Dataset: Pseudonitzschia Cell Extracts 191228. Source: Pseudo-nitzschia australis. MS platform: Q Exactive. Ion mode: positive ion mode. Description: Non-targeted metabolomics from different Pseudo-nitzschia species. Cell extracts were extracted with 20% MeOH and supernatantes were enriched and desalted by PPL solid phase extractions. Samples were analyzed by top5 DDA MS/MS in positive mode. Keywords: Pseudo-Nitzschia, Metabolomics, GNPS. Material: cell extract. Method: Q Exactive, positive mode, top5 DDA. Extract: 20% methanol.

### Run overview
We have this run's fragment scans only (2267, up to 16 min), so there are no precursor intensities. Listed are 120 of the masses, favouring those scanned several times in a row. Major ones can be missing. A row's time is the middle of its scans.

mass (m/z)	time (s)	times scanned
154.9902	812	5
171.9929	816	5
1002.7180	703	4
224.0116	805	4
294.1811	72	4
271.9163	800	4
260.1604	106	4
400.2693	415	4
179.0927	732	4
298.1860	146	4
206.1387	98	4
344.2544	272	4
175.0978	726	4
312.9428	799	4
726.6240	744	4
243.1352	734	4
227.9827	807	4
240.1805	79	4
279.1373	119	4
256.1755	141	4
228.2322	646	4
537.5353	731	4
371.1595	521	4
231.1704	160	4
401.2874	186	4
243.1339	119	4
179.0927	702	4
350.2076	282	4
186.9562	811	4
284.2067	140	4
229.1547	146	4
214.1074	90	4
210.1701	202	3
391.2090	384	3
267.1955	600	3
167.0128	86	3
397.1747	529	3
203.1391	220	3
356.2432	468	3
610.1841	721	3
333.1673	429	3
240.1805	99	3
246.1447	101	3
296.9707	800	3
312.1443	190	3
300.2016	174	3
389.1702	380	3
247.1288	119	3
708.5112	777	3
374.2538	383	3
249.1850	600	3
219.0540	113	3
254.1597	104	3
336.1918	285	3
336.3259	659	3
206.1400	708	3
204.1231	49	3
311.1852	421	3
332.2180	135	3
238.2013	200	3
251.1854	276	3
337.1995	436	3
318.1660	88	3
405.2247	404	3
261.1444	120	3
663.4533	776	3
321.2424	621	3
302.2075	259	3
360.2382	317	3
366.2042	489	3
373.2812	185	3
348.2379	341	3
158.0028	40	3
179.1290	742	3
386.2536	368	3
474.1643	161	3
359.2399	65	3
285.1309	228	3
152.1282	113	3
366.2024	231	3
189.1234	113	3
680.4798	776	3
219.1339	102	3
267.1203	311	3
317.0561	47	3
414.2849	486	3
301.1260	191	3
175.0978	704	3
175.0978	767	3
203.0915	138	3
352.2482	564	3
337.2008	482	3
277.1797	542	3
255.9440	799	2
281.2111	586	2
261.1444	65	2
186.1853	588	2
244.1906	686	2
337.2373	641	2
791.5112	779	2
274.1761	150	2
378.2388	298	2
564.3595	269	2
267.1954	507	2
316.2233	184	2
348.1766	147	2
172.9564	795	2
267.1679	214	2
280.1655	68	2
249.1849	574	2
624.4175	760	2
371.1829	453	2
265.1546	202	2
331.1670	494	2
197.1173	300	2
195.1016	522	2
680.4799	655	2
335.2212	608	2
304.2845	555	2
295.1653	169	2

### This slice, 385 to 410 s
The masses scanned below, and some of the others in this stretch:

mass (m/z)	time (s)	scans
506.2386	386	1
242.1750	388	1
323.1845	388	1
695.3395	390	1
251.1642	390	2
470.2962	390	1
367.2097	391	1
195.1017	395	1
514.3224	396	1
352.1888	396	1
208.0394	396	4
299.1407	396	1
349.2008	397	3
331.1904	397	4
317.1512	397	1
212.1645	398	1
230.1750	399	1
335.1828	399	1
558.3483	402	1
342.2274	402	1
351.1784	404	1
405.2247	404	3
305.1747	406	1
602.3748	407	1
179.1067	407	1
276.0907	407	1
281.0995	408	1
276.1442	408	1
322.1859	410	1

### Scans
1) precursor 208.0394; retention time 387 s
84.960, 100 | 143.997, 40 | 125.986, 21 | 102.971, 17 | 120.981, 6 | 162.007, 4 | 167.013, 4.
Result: Probably not a sample metabolite as such: calcium adduct ion, CaC7H10N3O2+.

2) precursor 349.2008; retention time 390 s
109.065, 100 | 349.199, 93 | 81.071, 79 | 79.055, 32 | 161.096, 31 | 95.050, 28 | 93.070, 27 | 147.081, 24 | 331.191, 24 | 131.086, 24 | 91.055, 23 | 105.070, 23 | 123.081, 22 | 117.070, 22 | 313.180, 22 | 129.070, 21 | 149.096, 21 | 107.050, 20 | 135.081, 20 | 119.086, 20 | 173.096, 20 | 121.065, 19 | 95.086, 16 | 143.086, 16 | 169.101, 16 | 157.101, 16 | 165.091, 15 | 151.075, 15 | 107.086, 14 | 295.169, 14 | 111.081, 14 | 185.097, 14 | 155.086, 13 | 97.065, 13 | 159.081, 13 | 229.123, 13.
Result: Precursor loses H2O to 331.191, 2 H2O to 313.180, 3 H2O to 295.169. Small ions: 165.091 C10H13O2+, 157.101 C12H13+, 155.086 C12H11+, 149.096 C10H13O+, 143.086 C11H11+, 135.081 C9H11O+, 131.086 C10H11+, 129.070 C10H9+, 123.081 C8H11O+, 121.065 C8H9O+, 119.086 C9H11+, 117.070 C9H9+, 111.081 C7H11O+, 109.065 C7H9O+, 107.086 C8H11+, 107.050 C7H7O+, 105.070 C8H9+, 97.065 C6H9O+, 95.086 C7H11+, 95.050 C6H7O+, 93.070 C7H9+, 91.055 C7H7+.

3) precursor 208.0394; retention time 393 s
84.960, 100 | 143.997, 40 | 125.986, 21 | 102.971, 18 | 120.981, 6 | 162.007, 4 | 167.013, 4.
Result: Probably not a sample metabolite as such: calcium adduct ion, CaC7H10N3O2+.

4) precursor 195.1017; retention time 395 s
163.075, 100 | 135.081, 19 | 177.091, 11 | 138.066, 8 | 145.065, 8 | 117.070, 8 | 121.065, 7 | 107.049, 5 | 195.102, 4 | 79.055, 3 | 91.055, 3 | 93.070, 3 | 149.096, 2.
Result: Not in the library, but it fragments like 2,6-Dimethoxy-4-methylphenol (COc1cc(C)cc(OC)c1O) offset by +26.0157 = +C2H2. Likely C11H14O3, observed as [M+H]+. Probably C2H2 more (two carbons and a double bond); the site is not known. The formula is firmer than the structure.
Fragment ions:
  79.055 C6H7+
  91.055 C7H7+
  93.070 C7H9+
  107.049 C7H7O+ (loss of C4H8O2)
  117.070 C9H9+ (loss of C2H6O3)
  121.065 C8H9O+ (loss of C3H6O2)
  135.081 C9H11O+ (loss of C2H4O2)
  163.075 C10H11O2+ (loss of CH4O)
  195.102 C11H15O3+ (precursor)

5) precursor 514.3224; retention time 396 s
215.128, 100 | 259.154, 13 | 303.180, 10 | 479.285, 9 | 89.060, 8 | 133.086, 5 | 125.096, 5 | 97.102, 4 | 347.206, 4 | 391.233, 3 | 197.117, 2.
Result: Ion C23H48NO11+, likely [M+NH4]+ of C23H44O11; structure open.
Structure candidates for C23H44O11 [M+NH4]+, most likely first:
  O=C(O)CCCCCCCC(=O)OCCOCCOCCOCCOCCOCCOCCO (in silico): 15%
  O=C(CCCCCCCC(=O)OCCOCCOCCOCCO)OCCOCCOCCO (in silico): 7%
  not listed: 78%
Fragment ions:
  89.060 C4H9O2+
  97.102 C7H13+
  125.096 C8H13O+
  133.086 C6H13O3+
  215.128 C11H19O4+
  259.154 C13H23O5+
  479.285 C23H43O10+ (loss of H2O + NH3)

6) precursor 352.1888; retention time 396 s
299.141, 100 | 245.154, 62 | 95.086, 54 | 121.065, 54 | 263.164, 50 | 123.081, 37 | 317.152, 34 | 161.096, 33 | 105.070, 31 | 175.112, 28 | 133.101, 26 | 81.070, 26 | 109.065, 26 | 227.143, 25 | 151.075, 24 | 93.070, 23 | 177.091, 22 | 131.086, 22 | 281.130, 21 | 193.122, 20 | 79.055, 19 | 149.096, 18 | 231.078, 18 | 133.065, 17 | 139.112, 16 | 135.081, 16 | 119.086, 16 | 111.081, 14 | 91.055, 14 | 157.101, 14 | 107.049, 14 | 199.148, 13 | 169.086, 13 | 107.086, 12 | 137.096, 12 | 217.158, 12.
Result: Precursor loses H2O + NH3 to 317.152. Small ions: 169.086 C9H13O3+, 161.096 C11H13O+, 157.101 C12H13+, 149.096 C10H13O+, 139.112 C9H15O+, 137.096 C9H13O+, 135.081 C9H11O+, 133.101 C10H13+, 131.086 C10H11+, 123.081 C8H11O+, 121.065 C8H9O+, 119.086 C9H11+, 111.081 C7H11O+, 109.065 C7H9O+, 107.086 C8H11+, 107.049 C7H7O+, 105.070 C8H9+, 95.086 C7H11+, 93.070 C7H9+, 81.070 C6H9+.

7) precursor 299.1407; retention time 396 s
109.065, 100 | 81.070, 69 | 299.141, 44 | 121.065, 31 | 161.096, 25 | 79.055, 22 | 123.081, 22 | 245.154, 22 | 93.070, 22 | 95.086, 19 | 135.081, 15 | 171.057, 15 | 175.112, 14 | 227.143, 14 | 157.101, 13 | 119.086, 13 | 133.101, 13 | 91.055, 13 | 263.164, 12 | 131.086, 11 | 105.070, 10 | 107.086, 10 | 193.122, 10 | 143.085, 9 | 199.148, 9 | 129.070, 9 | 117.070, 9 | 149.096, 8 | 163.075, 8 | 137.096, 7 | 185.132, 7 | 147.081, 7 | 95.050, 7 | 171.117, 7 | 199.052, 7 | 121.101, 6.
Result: Ranked ion formulas (unconfirmed): C15H24O4P+, score 0.72; C16H24ClO3+, score 0.18; C20H20NaO+, score 0.09. Top candidate: [M+H]+ of C15H23O4P. Under C15H24O4P+: fragments: 199.148 C15H19+, 199.052 C9H12O3P+, 185.132 C14H17+, 175.112 C12H15O+, 171.117 C13H15+, 161.096 C11H13O+, 157.101 C12H13+, 149.096 C10H13O+, 147.081 C10H11O+, 143.085 C11H11+, 137.096 C9H13O+, 135.081 C9H11O+, 133.101 C10H13+, 131.086 C10H11+, 129.070 C10H9+, 123.081 C8H11O+, 121.101 C9H13+, 121.065 C8H9O+, 119.086 C9H11+, 117.070 C9H9+, 109.065 C7H9O+, 107.086 C8H11+, 105.070 C8H9+, 95.086 C7H11+, 95.050 C6H7O+, 93.070 C7H9+, 91.055 C7H7+, 81.070 C6H9+, 79.055 C6H7+.

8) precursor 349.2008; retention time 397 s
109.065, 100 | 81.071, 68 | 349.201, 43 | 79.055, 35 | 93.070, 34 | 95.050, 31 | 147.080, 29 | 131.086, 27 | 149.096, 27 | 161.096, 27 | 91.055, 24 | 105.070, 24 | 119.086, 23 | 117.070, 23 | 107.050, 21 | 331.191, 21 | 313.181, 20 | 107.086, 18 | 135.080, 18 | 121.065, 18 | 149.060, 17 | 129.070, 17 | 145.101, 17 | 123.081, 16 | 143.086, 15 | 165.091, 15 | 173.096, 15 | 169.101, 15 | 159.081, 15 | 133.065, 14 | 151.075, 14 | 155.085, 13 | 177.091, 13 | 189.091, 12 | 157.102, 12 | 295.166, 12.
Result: Composition C20H29O5+; not identified further.
Fragment ions:
  79.055 C6H7+
  81.071 C6H9+
  91.055 C7H7+
  93.070 C7H9+
  95.050 C6H7O+
  105.070 C8H9+
  107.050 C7H7O+
  107.086 C8H11+
  109.065 C7H9O+
  117.070 C9H9+
  119.086 C9H11+
  121.065 C8H9O+
  123.081 C8H11O+
  129.070 C10H9+
  131.086 C10H11+
  133.065 C9H9O+
  135.080 C9H11O+
  143.086 C11H11+
  145.101 C11H13+
  147.080 C10H11O+
  149.060 C9H9O2+
  149.096 C10H13O+
  151.075 C9H11O2+
  155.085 C12H11+
  157.102 C12H13+
  159.081 C11H11O+
  161.096 C11H13O+
  165.091 C10H13O2+
  169.101 C13H13+
  173.096 C12H13O+
  177.091 C11H13O2+
  189.091 C12H13O2+
  313.181 C20H25O3+ (loss of 2 H2O)
  331.191 C20H27O4+ (loss of H2O)
  349.201 C20H29O5+ (precursor)

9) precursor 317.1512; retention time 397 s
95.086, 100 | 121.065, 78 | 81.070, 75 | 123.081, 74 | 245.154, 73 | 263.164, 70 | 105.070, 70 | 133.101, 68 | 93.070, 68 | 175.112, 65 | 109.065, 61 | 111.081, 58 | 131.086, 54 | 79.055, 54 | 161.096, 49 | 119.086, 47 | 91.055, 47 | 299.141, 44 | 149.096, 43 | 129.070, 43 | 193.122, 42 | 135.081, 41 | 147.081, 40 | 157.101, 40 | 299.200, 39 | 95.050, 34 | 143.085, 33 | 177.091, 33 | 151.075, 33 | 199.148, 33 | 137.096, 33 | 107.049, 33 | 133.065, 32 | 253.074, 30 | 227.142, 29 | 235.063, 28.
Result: Precursor loses H2O to 299.141. Small ions: 157.101 C12H13+, 143.085 C11H11+, 137.096 C9H13O+, 135.081 C9H11O+, 133.101 C10H13+, 131.086 C10H11+, 129.070 C10H9+, 123.081 C8H11O+, 121.065 C8H9O+, 119.086 C9H11+, 111.081 C7H11O+, 109.065 C7H9O+, 107.049 C7H7O+, 105.070 C8H9+, 95.086 C7H11+, 95.050 C6H7O+, 93.070 C7H9+, 91.055 C7H7+, 81.070 C6H9+, 79.055 C6H7+. Ranked ion formulas (unconfirmed): C20H22NaO2+, score 0.25. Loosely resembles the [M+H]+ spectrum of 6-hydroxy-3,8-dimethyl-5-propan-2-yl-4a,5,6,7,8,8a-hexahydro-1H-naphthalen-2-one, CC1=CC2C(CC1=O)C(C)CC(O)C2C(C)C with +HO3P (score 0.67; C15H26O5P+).

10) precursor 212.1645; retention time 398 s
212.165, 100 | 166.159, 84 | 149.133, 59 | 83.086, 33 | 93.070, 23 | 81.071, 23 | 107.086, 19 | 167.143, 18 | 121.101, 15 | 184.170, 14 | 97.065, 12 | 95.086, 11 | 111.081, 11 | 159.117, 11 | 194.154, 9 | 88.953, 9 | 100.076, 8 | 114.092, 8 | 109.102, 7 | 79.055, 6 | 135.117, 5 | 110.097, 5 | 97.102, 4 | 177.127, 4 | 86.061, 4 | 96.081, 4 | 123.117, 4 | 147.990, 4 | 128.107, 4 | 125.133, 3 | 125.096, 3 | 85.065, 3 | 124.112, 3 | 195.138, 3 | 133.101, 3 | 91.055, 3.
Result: Composition C12H22NO2+; not identified further.
Fragment ions:
  79.055 C6H7+
  81.071 C6H9+
  83.086 C6H11+
  86.061 C4H8NO+
  93.070 C7H9+
  95.086 C7H11+
  96.081 C6H10N+
  97.065 C6H9O+
  97.102 C7H13+
  100.076 C5H10NO+
  107.086 C8H11+
  109.102 C8H13+
  110.097 C7H12N+
  111.081 C7H11O+
  114.092 C6H12NO+ (loss of C6H10O)
  121.101 C9H13+ (loss of C3H9NO2)
  123.117 C9H15+ (loss of C3H7NO2)
  125.133 C9H17+ (loss of C3H5NO2)
  128.107 C7H14NO+ (loss of C5H8O)
  135.117 C10H15+ (loss of C2H7NO2)
  149.133 C11H17+ (loss of CH5NO2)
  159.117 C12H15+ (loss of 2 H2O + NH3)
  166.159 C11H20N+ (loss of CH2O2)
  167.143 C11H19O+ (loss of CH3NO)
  177.127 C12H17O+ (loss of H2O + NH3)
  184.170 C11H22NO+ (loss of CO)
  194.154 C12H20NO+ (loss of H2O)
  212.165 C12H22NO2+ (precursor)

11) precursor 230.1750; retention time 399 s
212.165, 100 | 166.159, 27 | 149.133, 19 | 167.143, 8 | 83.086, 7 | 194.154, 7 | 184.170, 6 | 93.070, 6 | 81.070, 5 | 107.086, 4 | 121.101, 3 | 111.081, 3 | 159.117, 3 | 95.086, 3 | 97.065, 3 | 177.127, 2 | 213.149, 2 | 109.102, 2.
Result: Ion C12H24NO3+, likely [M+H]+ of C12H23NO3; structure open. Likely class: Fatty Acyls.
Structure candidates for C12H23NO3 [M+H]+, most likely first:
  12-amino-12-oxododecanoic acid, NC(=O)CCCCCCCCCCC(=O)O (in silico): 21%
  not listed: 79%
Fragment ions:
  81.070 C6H9+
  83.086 C6H11+
  93.070 C7H9+
  107.086 C8H11+
  149.133 C11H17+
  166.159 C11H20N+ (loss of CH2O2 + H2O)
  167.143 C11H19O+ (loss of CH5NO2)
  184.170 C11H22NO+ (loss of CH2O2)
  194.154 C12H20NO+ (loss of 2 H2O)
  212.165 C12H22NO2+ (loss of H2O)

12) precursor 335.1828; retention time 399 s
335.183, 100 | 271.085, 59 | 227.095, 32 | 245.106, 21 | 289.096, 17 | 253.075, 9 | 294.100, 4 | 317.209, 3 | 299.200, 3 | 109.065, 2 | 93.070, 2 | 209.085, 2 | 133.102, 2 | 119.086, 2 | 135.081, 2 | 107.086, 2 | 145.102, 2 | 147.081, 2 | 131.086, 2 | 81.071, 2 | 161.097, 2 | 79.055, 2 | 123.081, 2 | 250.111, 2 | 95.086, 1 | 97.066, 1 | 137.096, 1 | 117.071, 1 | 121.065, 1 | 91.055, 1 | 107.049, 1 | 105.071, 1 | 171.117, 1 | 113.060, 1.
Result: Best ion formula, uncertain: C17H28NaO5+. This ion alone may not settle the call. Much of the strong signal is not assigned to this ion.

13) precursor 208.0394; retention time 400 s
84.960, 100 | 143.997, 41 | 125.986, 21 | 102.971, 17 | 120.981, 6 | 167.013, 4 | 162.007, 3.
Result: Probably not a sample metabolite as such: calcium adduct ion, CaC7H10N3O2+.

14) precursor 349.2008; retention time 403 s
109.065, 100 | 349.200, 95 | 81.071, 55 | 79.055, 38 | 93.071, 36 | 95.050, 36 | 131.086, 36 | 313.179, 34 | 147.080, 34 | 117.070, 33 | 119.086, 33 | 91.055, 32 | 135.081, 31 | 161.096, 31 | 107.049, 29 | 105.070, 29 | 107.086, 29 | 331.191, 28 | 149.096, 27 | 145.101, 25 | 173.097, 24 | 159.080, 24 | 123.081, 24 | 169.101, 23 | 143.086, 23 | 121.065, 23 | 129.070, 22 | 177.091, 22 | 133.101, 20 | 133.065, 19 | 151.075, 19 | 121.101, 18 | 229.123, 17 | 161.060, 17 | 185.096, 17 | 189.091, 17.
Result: Composition C20H29O5+; not identified further.
Fragment ions:
  79.055 C6H7+
  81.071 C6H9+
  91.055 C7H7+
  93.071 C7H9+
  95.050 C6H7O+
  105.070 C8H9+
  107.049 C7H7O+
  107.086 C8H11+
  109.065 C7H9O+
  117.070 C9H9+
  119.086 C9H11+
  121.065 C8H9O+
  121.101 C9H13+
  123.081 C8H11O+
  129.070 C10H9+
  131.086 C10H11+
  133.065 C9H9O+
  133.101 C10H13+
  135.081 C9H11O+
  143.086 C11H11+
  145.101 C11H13+
  147.080 C10H11O+
  149.096 C10H13O+
  151.075 C9H11O2+
  159.080 C11H11O+
  161.060 C10H9O2+
  161.096 C11H13O+
  169.101 C13H13+
  173.097 C12H13O+
  177.091 C11H13O2+
  185.096 C13H13O+
  189.091 C12H13O2+
  229.123 C15H17O2+
  331.191 C20H27O4+ (loss of H2O)
  349.200 C20H29O5+ (precursor)

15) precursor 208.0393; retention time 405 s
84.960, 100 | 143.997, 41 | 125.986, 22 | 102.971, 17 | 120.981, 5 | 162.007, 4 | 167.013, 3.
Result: Probably not a sample metabolite as such: calcium adduct ion, CaC7H10N3O2+.

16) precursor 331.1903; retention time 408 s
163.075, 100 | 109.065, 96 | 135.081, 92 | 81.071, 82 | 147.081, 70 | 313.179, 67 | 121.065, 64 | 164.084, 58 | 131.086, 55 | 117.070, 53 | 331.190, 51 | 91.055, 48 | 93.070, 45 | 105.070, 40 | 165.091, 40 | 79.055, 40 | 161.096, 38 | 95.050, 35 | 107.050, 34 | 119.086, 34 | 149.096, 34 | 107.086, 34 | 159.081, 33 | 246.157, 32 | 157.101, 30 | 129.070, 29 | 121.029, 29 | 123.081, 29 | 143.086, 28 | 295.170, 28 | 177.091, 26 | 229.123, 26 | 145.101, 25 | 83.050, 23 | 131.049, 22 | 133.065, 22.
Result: Ion C20H27O4+, likely [M+H]+ of C20H26O4; structure open.
Fragment ions:
  79.055 C6H7+
  81.071 C6H9+
  83.050 C5H7O+
  91.055 C7H7+
  93.070 C7H9+
  95.050 C6H7O+
  105.070 C8H9+
  107.050 C7H7O+
  107.086 C8H11+
  109.065 C7H9O+
  117.070 C9H9+
  119.086 C9H11+
  121.029 C7H5O2+
  121.065 C8H9O+
  123.081 C8H11O+
  129.070 C10H9+
  131.049 C9H7O+
  131.086 C10H11+
  133.065 C9H9O+
  135.081 C9H11O+
  143.086 C11H11+
  145.101 C11H13+
  147.081 C10H11O+
  149.096 C10H13O+
  157.101 C12H13+
  159.081 C11H11O+
  161.096 C11H13O+
  163.075 C10H11O2+
  164.084 C10H12O2+•
  165.091 C10H13O2+
  177.091 C11H13O2+
  229.123 C15H17O2+
  295.170 C20H23O2+ (loss of 2 H2O)
  331.190 C20H27O4+ (precursor)

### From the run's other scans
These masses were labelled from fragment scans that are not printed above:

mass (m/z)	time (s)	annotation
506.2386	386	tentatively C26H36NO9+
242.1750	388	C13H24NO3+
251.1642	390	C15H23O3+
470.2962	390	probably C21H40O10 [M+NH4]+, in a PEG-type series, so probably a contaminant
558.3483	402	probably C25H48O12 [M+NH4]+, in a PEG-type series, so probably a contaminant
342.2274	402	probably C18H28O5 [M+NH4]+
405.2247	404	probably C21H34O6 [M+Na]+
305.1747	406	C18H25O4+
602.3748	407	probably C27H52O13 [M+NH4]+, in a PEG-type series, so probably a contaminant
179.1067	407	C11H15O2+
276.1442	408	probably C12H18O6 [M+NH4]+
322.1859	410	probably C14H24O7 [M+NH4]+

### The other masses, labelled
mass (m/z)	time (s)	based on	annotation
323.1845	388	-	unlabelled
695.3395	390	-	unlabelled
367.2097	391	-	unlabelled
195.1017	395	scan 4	probably C11H14O3 [M+H]+
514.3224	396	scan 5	probably C23H44O11 [M+NH4]+, in a PEG-type series, so probably a contaminant
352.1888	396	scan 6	unlabelled
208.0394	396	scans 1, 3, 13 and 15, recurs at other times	probably a calcium adduct ion (perhaps background, or a peak's tail)
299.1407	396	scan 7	unlabelled
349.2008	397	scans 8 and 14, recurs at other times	C20H29O5+ (perhaps background, or a peak's tail)
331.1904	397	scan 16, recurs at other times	probably C20H26O4 [M+H]+ (perhaps background, or a peak's tail)
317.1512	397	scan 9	unlabelled
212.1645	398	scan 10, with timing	probably [M+H-H2O]+ of the molecule that gives 230.1750 (C12H23NO3)
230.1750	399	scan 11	probably C12H23NO3 [M+H]+
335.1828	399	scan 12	tentatively C17H28NaO5+ (the spectrum may be mixed)
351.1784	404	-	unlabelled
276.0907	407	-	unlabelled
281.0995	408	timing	probably [M+Na]+ of the molecule that gives 276.1442 (C12H18O6)

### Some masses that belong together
- At 399 s, 2 masses probably come from one molecule, C12H23NO3: 230.1750 [M+H]+ and 212.1645 [M+H-H2O]+.
- At 408 s, 2 masses probably come from one molecule, C12H18O6: 276.1442 [M+NH4]+ and 281.0995 [M+Na]+.